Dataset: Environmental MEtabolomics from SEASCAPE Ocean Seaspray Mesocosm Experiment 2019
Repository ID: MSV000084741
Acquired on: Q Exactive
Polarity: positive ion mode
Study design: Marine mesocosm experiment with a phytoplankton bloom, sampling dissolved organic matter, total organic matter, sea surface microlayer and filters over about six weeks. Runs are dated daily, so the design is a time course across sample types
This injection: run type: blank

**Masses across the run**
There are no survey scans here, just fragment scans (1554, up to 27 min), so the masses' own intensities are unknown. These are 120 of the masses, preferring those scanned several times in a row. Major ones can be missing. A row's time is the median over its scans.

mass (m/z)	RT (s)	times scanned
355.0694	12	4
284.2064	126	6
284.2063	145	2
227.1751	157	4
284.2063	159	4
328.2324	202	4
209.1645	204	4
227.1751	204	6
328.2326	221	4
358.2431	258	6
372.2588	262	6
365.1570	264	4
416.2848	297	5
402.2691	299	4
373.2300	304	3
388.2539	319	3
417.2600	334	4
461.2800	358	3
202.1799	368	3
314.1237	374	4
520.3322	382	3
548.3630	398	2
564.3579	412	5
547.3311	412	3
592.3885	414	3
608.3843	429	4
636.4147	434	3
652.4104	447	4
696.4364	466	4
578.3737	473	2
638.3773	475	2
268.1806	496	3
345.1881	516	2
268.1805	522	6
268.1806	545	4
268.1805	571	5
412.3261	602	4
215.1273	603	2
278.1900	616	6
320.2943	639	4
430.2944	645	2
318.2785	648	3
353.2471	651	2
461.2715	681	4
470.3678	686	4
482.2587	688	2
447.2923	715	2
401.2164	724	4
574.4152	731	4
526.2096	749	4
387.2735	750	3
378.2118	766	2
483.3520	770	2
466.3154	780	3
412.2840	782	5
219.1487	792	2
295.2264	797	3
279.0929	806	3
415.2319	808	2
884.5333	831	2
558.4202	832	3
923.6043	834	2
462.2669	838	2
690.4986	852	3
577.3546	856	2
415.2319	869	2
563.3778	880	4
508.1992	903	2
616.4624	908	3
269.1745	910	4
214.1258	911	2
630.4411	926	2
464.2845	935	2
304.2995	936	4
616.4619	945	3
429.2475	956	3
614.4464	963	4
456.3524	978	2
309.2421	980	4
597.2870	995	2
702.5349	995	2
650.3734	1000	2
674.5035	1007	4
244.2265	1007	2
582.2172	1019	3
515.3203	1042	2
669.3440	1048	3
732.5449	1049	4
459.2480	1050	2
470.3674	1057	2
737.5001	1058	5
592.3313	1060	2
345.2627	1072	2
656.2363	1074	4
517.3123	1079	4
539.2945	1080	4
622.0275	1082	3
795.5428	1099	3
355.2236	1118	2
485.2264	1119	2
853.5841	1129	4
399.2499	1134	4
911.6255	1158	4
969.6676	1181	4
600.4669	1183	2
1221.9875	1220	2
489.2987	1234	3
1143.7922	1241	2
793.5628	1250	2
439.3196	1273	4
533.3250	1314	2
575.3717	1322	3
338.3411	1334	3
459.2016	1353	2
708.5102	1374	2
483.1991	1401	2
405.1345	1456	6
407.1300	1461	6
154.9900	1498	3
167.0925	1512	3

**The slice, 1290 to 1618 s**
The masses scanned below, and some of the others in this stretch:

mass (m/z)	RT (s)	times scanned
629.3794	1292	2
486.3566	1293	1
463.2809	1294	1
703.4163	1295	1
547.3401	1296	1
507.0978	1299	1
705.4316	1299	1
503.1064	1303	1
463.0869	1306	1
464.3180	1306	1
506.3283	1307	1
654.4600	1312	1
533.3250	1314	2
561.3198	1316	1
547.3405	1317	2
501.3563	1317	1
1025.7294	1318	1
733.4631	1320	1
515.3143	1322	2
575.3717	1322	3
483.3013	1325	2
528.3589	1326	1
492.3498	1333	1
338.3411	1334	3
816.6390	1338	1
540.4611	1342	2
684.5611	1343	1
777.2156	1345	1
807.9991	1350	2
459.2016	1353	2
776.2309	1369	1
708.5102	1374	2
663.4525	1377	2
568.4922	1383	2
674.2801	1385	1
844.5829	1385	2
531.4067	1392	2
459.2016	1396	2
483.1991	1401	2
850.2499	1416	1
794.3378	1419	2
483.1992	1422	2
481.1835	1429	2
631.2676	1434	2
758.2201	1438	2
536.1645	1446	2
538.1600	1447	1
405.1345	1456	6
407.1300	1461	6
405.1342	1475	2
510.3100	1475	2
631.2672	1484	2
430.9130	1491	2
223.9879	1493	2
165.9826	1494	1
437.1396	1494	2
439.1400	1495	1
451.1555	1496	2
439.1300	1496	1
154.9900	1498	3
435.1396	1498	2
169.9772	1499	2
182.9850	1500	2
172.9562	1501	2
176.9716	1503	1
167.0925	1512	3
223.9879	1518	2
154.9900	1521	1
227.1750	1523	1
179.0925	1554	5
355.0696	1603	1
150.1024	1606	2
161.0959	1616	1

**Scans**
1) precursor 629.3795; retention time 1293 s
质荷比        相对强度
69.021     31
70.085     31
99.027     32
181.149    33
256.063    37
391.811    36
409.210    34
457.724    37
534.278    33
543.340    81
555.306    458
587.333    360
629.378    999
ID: Mass differences fit C3H6 to 587.333. Formula candidates: C35H53N2O8+, score 0.09. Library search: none.

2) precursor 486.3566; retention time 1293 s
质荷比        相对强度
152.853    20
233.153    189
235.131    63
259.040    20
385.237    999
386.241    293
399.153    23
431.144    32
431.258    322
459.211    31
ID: C30H48NO4+; most likely C30H44O4 as [M+NH4]+. No structure assigned.
Fragment ions: 385.237 C24H33O4+; 235.131 C14H19O3+; 233.153 C15H21O2+

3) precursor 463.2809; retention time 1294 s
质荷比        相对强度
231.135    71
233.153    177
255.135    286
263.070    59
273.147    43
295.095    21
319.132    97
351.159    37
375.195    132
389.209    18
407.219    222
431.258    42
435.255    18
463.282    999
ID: C28H40NaO4+; most likely C28H40O4 as [M+Na]+. No structure assigned. This scan alone may not settle the call.
Chance of each structure for C28H40O4 [M+Na]+: 0.06 CCCCCC=CC(C)=CC=CC(=O)OC1CCC2C(O)c3occ(C)c3CC2(C)C1C; 0.05 CCCCCC=CC(C)=CC=CC(=O)OC1CCC2C(=O)C(=O)C(=C(C)C)CC2(C)C1C (in silico); 0.89 something else
Fragment ions: 463.282 C28H40NaO4+ precursor; 407.219 C24H32NaO4+ (C4H8 lost); 389.209 C24H30NaO3+ (C4H10O lost); 273.147 C17H21O3+; 255.135 C15H20NaO2+; 233.153 C15H21O2+; 231.135 C13H20NaO2+

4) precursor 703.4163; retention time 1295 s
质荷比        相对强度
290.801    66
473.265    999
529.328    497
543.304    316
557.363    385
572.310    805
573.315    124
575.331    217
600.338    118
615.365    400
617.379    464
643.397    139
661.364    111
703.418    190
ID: Formula candidates: C33H64N2NaO10S+, score 0.19. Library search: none.

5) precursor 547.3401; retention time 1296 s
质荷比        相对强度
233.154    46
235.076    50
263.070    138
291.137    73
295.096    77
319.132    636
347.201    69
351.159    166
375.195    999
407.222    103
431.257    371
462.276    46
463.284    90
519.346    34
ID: Best ion formula, uncertain: C35H47O5+. This scan alone may not settle the call.
Fragment ions: 463.284 C30H39O4+ (C5H8O lost); 431.257 C29H35O3+; 407.222 C26H31O4+; 375.195 C25H27O3+; 351.159 C22H23O4+; 347.201 C24H27O2+; 319.132 C21H19O3+; 295.096 C18H15O4+; 291.137 C20H19O2+; 263.070 C17H11O3+; 233.154 C15H21O2+

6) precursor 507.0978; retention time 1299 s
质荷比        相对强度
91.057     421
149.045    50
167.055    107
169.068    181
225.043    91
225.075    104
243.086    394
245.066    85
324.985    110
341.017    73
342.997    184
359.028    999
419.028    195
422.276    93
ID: Likely siloxane background ion.

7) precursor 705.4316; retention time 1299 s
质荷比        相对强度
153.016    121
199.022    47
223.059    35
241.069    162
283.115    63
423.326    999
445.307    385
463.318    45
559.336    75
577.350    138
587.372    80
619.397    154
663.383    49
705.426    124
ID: Best ion formula, uncertain: C41H62NaO8+.
Fragment ions: 705.426 C41H62NaO8+ precursor; 587.372 C38H51O5+; 559.336 C34H48NaO5+; 463.318 C29H44NaO3+; 445.307 C29H42NaO2+; 423.326 C29H43O2+; 283.115 C12H20NaO6+; 153.016 C5H6NaO4+

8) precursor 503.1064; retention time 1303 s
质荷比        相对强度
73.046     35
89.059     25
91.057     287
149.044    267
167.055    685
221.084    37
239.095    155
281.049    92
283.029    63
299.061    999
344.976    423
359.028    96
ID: Likely siloxane background ion.

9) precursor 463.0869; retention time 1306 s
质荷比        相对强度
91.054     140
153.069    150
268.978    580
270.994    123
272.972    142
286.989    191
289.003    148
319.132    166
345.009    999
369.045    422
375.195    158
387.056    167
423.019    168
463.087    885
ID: Fragments with one fitting formula: 91.054 C7H7+. Formula: undetermined. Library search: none.

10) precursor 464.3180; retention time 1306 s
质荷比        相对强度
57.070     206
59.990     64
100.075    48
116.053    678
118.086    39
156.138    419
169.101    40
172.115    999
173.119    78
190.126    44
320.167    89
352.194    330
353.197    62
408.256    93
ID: C27H46NO3S+; most likely C27H45NO3S as [M+H]+. No structure assigned.
Fragment ions: 408.256 C23H38NO3S+ (C4H8 lost); 352.194 C19H30NO3S+; 320.167 C18H26NO2S+; 190.126 C9H20NOS+; 172.115 C9H18NS+; 156.138 C9H18NO+; 116.053 C5H10NS+; 100.075 C5H10NO+; 59.990 CH2NS+; 57.070 C4H9+

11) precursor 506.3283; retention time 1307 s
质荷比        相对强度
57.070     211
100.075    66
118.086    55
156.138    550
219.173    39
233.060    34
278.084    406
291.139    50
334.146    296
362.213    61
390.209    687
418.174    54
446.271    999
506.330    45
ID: Fragments with one fitting formula: 156.138 C9H18NO+, 118.086 C5H12NO2+, 100.075 C5H10NO+, 57.070 C4H9+. Formula: undetermined. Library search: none.

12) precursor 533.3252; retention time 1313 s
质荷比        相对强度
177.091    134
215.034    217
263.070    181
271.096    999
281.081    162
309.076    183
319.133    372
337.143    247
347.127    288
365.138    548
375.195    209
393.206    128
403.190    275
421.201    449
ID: Precursor ion composition C34H45O5+; no structure assigned.
Fragment ions: 421.201 C26H29O5+; 403.190 C26H27O4+; 393.206 C25H29O4+; 375.195 C25H27O3+; 365.138 C22H21O5+; 347.127 C22H19O4+; 337.143 C21H21O4+; 319.133 C21H19O3+; 309.076 C18H13O5+; 281.081 C17H13O4+; 271.096 C16H15O4+; 263.070 C17H11O3+; 215.034 C12H7O4+; 177.091 C11H13O2+

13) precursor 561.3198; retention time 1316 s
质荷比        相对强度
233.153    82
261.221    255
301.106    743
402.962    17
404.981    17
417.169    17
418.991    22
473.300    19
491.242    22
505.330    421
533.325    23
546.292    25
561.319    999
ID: Formula candidates: C35H45O6+, score 0.53. If right, neutral C35H44O6, [M+H]+. Assuming C35H45O6+: fragments: 505.330 C33H45O4+, 301.106 C17H17O5+, 261.221 C18H29O+, 233.153 C15H21O2+. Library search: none.

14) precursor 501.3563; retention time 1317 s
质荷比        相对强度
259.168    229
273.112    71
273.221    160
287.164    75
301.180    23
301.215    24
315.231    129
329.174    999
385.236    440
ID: Best ion formula, uncertain: C31H49O5+.
Fragment ions: 385.236 C24H33O4+; 329.174 C20H25O4+; 315.231 C21H31O2+; 287.164 C18H23O3+; 273.221 C19H29O+; 273.112 C16H17O4+; 259.168 C17H23O2+

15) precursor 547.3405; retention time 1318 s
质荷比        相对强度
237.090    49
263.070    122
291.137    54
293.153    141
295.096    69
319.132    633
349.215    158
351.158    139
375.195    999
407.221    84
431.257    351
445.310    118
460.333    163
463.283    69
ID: Formula candidates: C35H47O5+, score 0.80. Assuming C35H47O5+: assigned ions: 463.283 C30H39O4+, 445.310 C31H41O2+, 431.257 C29H35O3+, 407.221 C26H31O4+, 375.195 C25H27O3+, 351.158 C22H23O4+, 349.215 C24H29O2+, 319.132 C21H19O3+, 295.096 C18H15O4+, 293.153 C20H21O2+, 291.137 C20H19O2+, 263.070 C17H11O3+, 237.090 C16H13O2+. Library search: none.

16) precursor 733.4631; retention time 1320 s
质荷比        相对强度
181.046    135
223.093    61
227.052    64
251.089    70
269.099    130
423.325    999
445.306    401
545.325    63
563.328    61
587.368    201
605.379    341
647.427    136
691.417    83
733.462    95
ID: C43H66NaO8+; most likely C43H66O8 as [M+Na]+. No structure assigned.
Fragment ions: 733.462 C43H66NaO8+ precursor; 691.417 C40H60NaO8+ (C3H6 lost); 605.379 C36H54NaO6+; 587.368 C36H52NaO5+; 445.306 C29H42NaO2+; 423.325 C29H43O2+; 269.099 C11H18NaO6+; 251.089 C11H16NaO5+; 227.052 C8H12NaO6+; 223.093 C10H16NaO4+; 181.046 C7H10NaO4+

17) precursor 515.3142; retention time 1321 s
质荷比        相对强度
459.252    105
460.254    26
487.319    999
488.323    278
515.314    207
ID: Mass differences fit CO to 487.319, C4H8 to 459.252. Formula candidates: C34H43O4+, score 0.52. If right, neutral C34H42O4, [M+H]+. Assuming C34H43O4+: assigned ions: 487.319 C33H43O3+, 459.252 C30H35O4+. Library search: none.

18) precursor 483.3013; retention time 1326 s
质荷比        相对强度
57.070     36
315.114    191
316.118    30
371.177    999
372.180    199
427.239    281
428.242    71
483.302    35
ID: C30H44O3P+; most likely C30H43O3P as [M+H]+. No structure assigned.
Chance of each structure for C30H43O3P [M+H]+: 0.21 CC(C)(C)c1cc2c(c(C(C)(C)C)c1)OP(C=O)Oc1c(cc(C(C)(C)C)cc1C(C)(C)C)C2; 0.79 something else
Fragment ions: 483.302 C30H44O3P+ precursor; 427.239 C26H36O3P+ (C4H8 lost); 371.177 C22H28O3P+; 315.114 C18H20O3P+

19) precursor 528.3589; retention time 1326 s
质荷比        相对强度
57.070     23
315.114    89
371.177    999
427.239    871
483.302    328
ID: Mass differences fit C2H7N to 483.302. Formula candidates: C32H51NO3P+, score 0.28. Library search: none.

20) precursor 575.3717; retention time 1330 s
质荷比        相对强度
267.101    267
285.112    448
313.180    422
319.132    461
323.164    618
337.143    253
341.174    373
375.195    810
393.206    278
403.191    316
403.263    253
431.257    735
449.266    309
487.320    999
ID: Formula candidates: C37H51O5+, score 0.83. Assuming C37H51O5+: assigned ions: 487.320 C33H43O3+, 449.266 C29H37O4+, 431.257 C29H35O3+, 403.263 C28H35O2+, 403.191 C26H27O4+, 393.206 C25H29O4+, 375.195 C25H27O3+, 341.174 C21H25O4+, 337.143 C21H21O4+, 323.164 C21H23O3+, 319.132 C21H19O3+, 313.180 C20H25O3+, 285.112 C17H17O4+, 267.101 C17H15O3+. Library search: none.

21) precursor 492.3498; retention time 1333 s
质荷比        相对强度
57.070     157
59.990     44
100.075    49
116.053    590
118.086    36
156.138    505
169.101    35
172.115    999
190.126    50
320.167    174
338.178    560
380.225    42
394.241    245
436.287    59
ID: Composition C29H50NO3S+; not identified further.
Fragment ions: 436.287 C25H42NO3S+ (C4H8 lost); 394.241 C22H36NO3S+ (C7H14 lost); 380.225 C21H34NO3S+; 338.178 C18H28NO3S+; 320.167 C18H26NO2S+; 190.126 C9H20NOS+; 172.115 C9H18NS+; 156.138 C9H18NO+; 116.053 C5H10NS+; 100.075 C5H10NO+; 59.990 CH2NS+; 57.070 C4H9+

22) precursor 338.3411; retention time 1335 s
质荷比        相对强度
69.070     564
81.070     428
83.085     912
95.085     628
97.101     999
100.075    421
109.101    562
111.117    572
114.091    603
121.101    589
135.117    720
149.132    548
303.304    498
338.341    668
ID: Lipid FA 22:1 amide (C22H43NO, [M+H]+), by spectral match.
Fragment ions: 338.341 C22H44NO+ precursor; 303.304 C22H39+ (H2O + NH3 lost); 149.132 C11H17+; 135.117 C10H15+; 121.101 C9H13+; 114.091 C6H12NO+; 111.117 C8H15+; 109.101 C8H13+; 100.075 C5H10NO+; 97.101 C7H13+; 95.085 C7H11+; 83.085 C6H11+; 81.070 C6H9+; 69.070 C5H9+

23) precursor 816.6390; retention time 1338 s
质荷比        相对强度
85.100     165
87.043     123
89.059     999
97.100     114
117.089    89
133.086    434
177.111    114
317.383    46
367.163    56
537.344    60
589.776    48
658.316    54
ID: C42H90NO13+; most likely C42H86O13 as [M+NH4]+. No structure assigned.
Fragment ions: 133.086 C6H13O3+; 97.100 C7H13+; 89.059 C4H9O2+; 87.043 C4H7O2+; 85.100 C6H13+

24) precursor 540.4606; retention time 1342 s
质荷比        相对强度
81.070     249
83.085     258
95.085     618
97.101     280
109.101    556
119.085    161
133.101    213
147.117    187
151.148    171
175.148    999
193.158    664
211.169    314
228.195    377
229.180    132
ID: Best ion formula, uncertain: C32H62NO5+.
Fragment ions: 229.180 C13H25O3+; 228.195 C13H26NO2+; 211.169 C13H23O2+; 193.158 C13H21O+; 175.148 C13H19+; 151.148 C11H19+; 147.117 C11H15+; 133.101 C10H13+; 119.085 C9H11+; 109.101 C8H13+; 97.101 C7H13+; 95.085 C7H11+; 83.085 C6H11+; 81.070 C6H9+

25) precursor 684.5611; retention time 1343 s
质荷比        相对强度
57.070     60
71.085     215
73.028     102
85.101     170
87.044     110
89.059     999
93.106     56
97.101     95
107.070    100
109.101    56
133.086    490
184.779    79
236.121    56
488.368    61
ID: [M+NH4]+ of C36H74O10; a weak lead is CCCCCCCCCCCCCCCCCCOCCOCCOCCOCCOCCOCCOCCOCCOCCO or something close to it.
Fragment ions: 109.101 C8H13+; 107.070 C4H11O3+; 97.101 C7H13+; 87.044 C4H7O2+; 85.101 C6H13+; 73.028 C3H5O2+; 71.085 C5H11+; 57.070 C4H9+

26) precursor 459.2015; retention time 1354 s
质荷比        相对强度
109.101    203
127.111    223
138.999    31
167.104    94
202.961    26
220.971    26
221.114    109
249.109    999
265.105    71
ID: C20H36NaO8S+; most likely C20H36O8S as [M+Na]+. No structure assigned.
Fragment ions: 265.105 C12H18NaO5+; 249.109 C12H18NaO4+; 221.114 C11H18NaO3+; 167.104 C8H16NaO2+; 127.111 C8H15O+; 109.101 C8H13+

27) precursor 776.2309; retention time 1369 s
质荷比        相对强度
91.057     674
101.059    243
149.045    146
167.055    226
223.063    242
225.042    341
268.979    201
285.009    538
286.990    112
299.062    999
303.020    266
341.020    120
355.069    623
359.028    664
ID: Likely siloxane background ion.

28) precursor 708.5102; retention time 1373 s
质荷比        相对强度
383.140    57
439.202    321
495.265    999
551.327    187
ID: Formula candidates: C44H71NO4P+, score 0.16. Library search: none.

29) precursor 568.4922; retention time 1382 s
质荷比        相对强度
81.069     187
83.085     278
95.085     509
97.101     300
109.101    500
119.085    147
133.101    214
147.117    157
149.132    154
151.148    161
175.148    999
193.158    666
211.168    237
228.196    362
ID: Best ion formula, uncertain: C34H66NO5+.
Fragment ions: 228.196 C13H26NO2+; 211.168 C13H23O2+; 193.158 C13H21O+; 175.148 C13H19+; 151.148 C11H19+; 149.132 C11H17+; 147.117 C11H15+; 133.101 C10H13+; 119.085 C9H11+; 109.101 C8H13+; 97.101 C7H13+; 95.085 C7H11+; 83.085 C6H11+; 81.069 C6H9+

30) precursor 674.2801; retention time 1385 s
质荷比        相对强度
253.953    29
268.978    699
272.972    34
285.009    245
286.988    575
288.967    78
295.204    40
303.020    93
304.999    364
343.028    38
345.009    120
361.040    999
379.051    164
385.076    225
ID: Formula candidates: C29H49NNaO13S+, score 0.18. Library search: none.

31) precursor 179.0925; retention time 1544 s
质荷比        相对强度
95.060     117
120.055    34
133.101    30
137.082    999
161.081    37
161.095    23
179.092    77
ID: Composition C8H11N4O+; not identified further.
Fragment ions: 179.092 C8H11N4O+ precursor; 137.082 C6H9N4+ (C2H2O lost); 95.060 C5H7N2+ (C3H4N2O lost)

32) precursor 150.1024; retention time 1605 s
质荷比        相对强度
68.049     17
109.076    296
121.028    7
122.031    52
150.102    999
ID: Composition C8H12N3+; not identified further.
Fragment ions: 150.102 C8H12N3+ precursor; 109.076 C6H9N2+ (C2H3N lost); 68.049 C4H6N+ (C4H6N2 lost)

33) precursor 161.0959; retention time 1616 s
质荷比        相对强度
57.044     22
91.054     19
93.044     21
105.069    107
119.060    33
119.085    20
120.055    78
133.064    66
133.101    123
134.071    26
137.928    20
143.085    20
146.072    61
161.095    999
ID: Composition C11H13O+; not identified further. May be an in-source fragment.
Fragment ions: 161.095 C11H13O+ precursor; 146.072 C10H10O+•; 143.085 C11H11+ (H2O lost); 133.101 C10H13+ (CO lost); 133.064 C9H9O+ (C2H4 lost); 119.085 C9H11+ (C2H2O lost); 105.069 C8H9+ (C3H4O lost); 91.054 C7H7+ (C4H6O lost)

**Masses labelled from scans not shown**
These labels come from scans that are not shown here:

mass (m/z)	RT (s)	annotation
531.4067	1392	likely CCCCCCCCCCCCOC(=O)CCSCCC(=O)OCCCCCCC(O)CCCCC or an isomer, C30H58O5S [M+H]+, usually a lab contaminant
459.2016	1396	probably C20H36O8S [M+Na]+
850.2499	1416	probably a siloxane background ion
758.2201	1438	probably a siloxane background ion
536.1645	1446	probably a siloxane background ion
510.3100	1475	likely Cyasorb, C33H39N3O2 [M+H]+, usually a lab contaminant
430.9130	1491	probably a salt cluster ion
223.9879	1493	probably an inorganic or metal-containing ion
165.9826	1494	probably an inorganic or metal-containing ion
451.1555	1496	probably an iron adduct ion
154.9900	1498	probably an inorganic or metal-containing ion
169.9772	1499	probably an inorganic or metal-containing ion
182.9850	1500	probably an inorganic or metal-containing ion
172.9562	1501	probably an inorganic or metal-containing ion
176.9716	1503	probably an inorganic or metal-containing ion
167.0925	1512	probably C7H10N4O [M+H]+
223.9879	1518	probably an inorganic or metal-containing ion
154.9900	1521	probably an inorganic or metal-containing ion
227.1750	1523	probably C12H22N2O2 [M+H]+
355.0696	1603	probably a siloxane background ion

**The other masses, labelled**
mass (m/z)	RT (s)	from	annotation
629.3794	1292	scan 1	unknown
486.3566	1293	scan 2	probably C30H44O4 [M+NH4]+
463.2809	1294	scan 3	probably C28H40O4 [M+Na]+
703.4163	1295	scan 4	unknown
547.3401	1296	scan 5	tentatively C35H47O5+
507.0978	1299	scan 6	probably a siloxane background ion
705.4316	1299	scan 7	tentatively C41H62NaO8+
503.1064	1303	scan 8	probably a siloxane background ion
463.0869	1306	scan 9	unknown
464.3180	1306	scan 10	probably C27H45NO3S [M+H]+
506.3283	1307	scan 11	unknown
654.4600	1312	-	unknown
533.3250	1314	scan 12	C34H45O5+
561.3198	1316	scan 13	unknown
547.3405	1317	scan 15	unknown
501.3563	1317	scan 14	tentatively C31H49O5+
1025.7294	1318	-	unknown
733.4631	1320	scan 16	probably C43H66O8 [M+Na]+
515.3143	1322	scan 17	unknown
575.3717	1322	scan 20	unknown
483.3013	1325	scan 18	probably C30H43O3P [M+H]+
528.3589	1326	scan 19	unknown
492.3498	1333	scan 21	C29H50NO3S+
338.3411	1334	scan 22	putatively FA 22:1 amide, C22H43NO [M+H]+, usually a lab contaminant
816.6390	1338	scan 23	probably C42H86O13 [M+NH4]+
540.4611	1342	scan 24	tentatively C32H62NO5+
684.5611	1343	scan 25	tentatively CCCCCCCCCCCCCCCCCCOCCOCCOCCOCCOCCOCCOCCOCCOCCO or an isomer, C36H74O10 [M+NH4]+, usually a lab contaminant
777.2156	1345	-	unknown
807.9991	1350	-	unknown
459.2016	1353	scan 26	probably C20H36O8S [M+Na]+
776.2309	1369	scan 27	probably a siloxane background ion
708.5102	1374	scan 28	unknown
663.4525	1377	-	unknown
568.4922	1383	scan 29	tentatively C34H66NO5+
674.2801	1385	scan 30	unknown
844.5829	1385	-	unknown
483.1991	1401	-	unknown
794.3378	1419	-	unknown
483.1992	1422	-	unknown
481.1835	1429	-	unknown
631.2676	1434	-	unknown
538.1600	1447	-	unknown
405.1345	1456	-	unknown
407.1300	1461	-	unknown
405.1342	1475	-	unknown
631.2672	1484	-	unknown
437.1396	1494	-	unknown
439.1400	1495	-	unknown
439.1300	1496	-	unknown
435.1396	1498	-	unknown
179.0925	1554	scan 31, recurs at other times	C8H11N4O+ (perhaps background, or a peak's tail)
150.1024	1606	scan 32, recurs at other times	C8H12N3+ (perhaps background, or a peak's tail)
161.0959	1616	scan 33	C11H13O+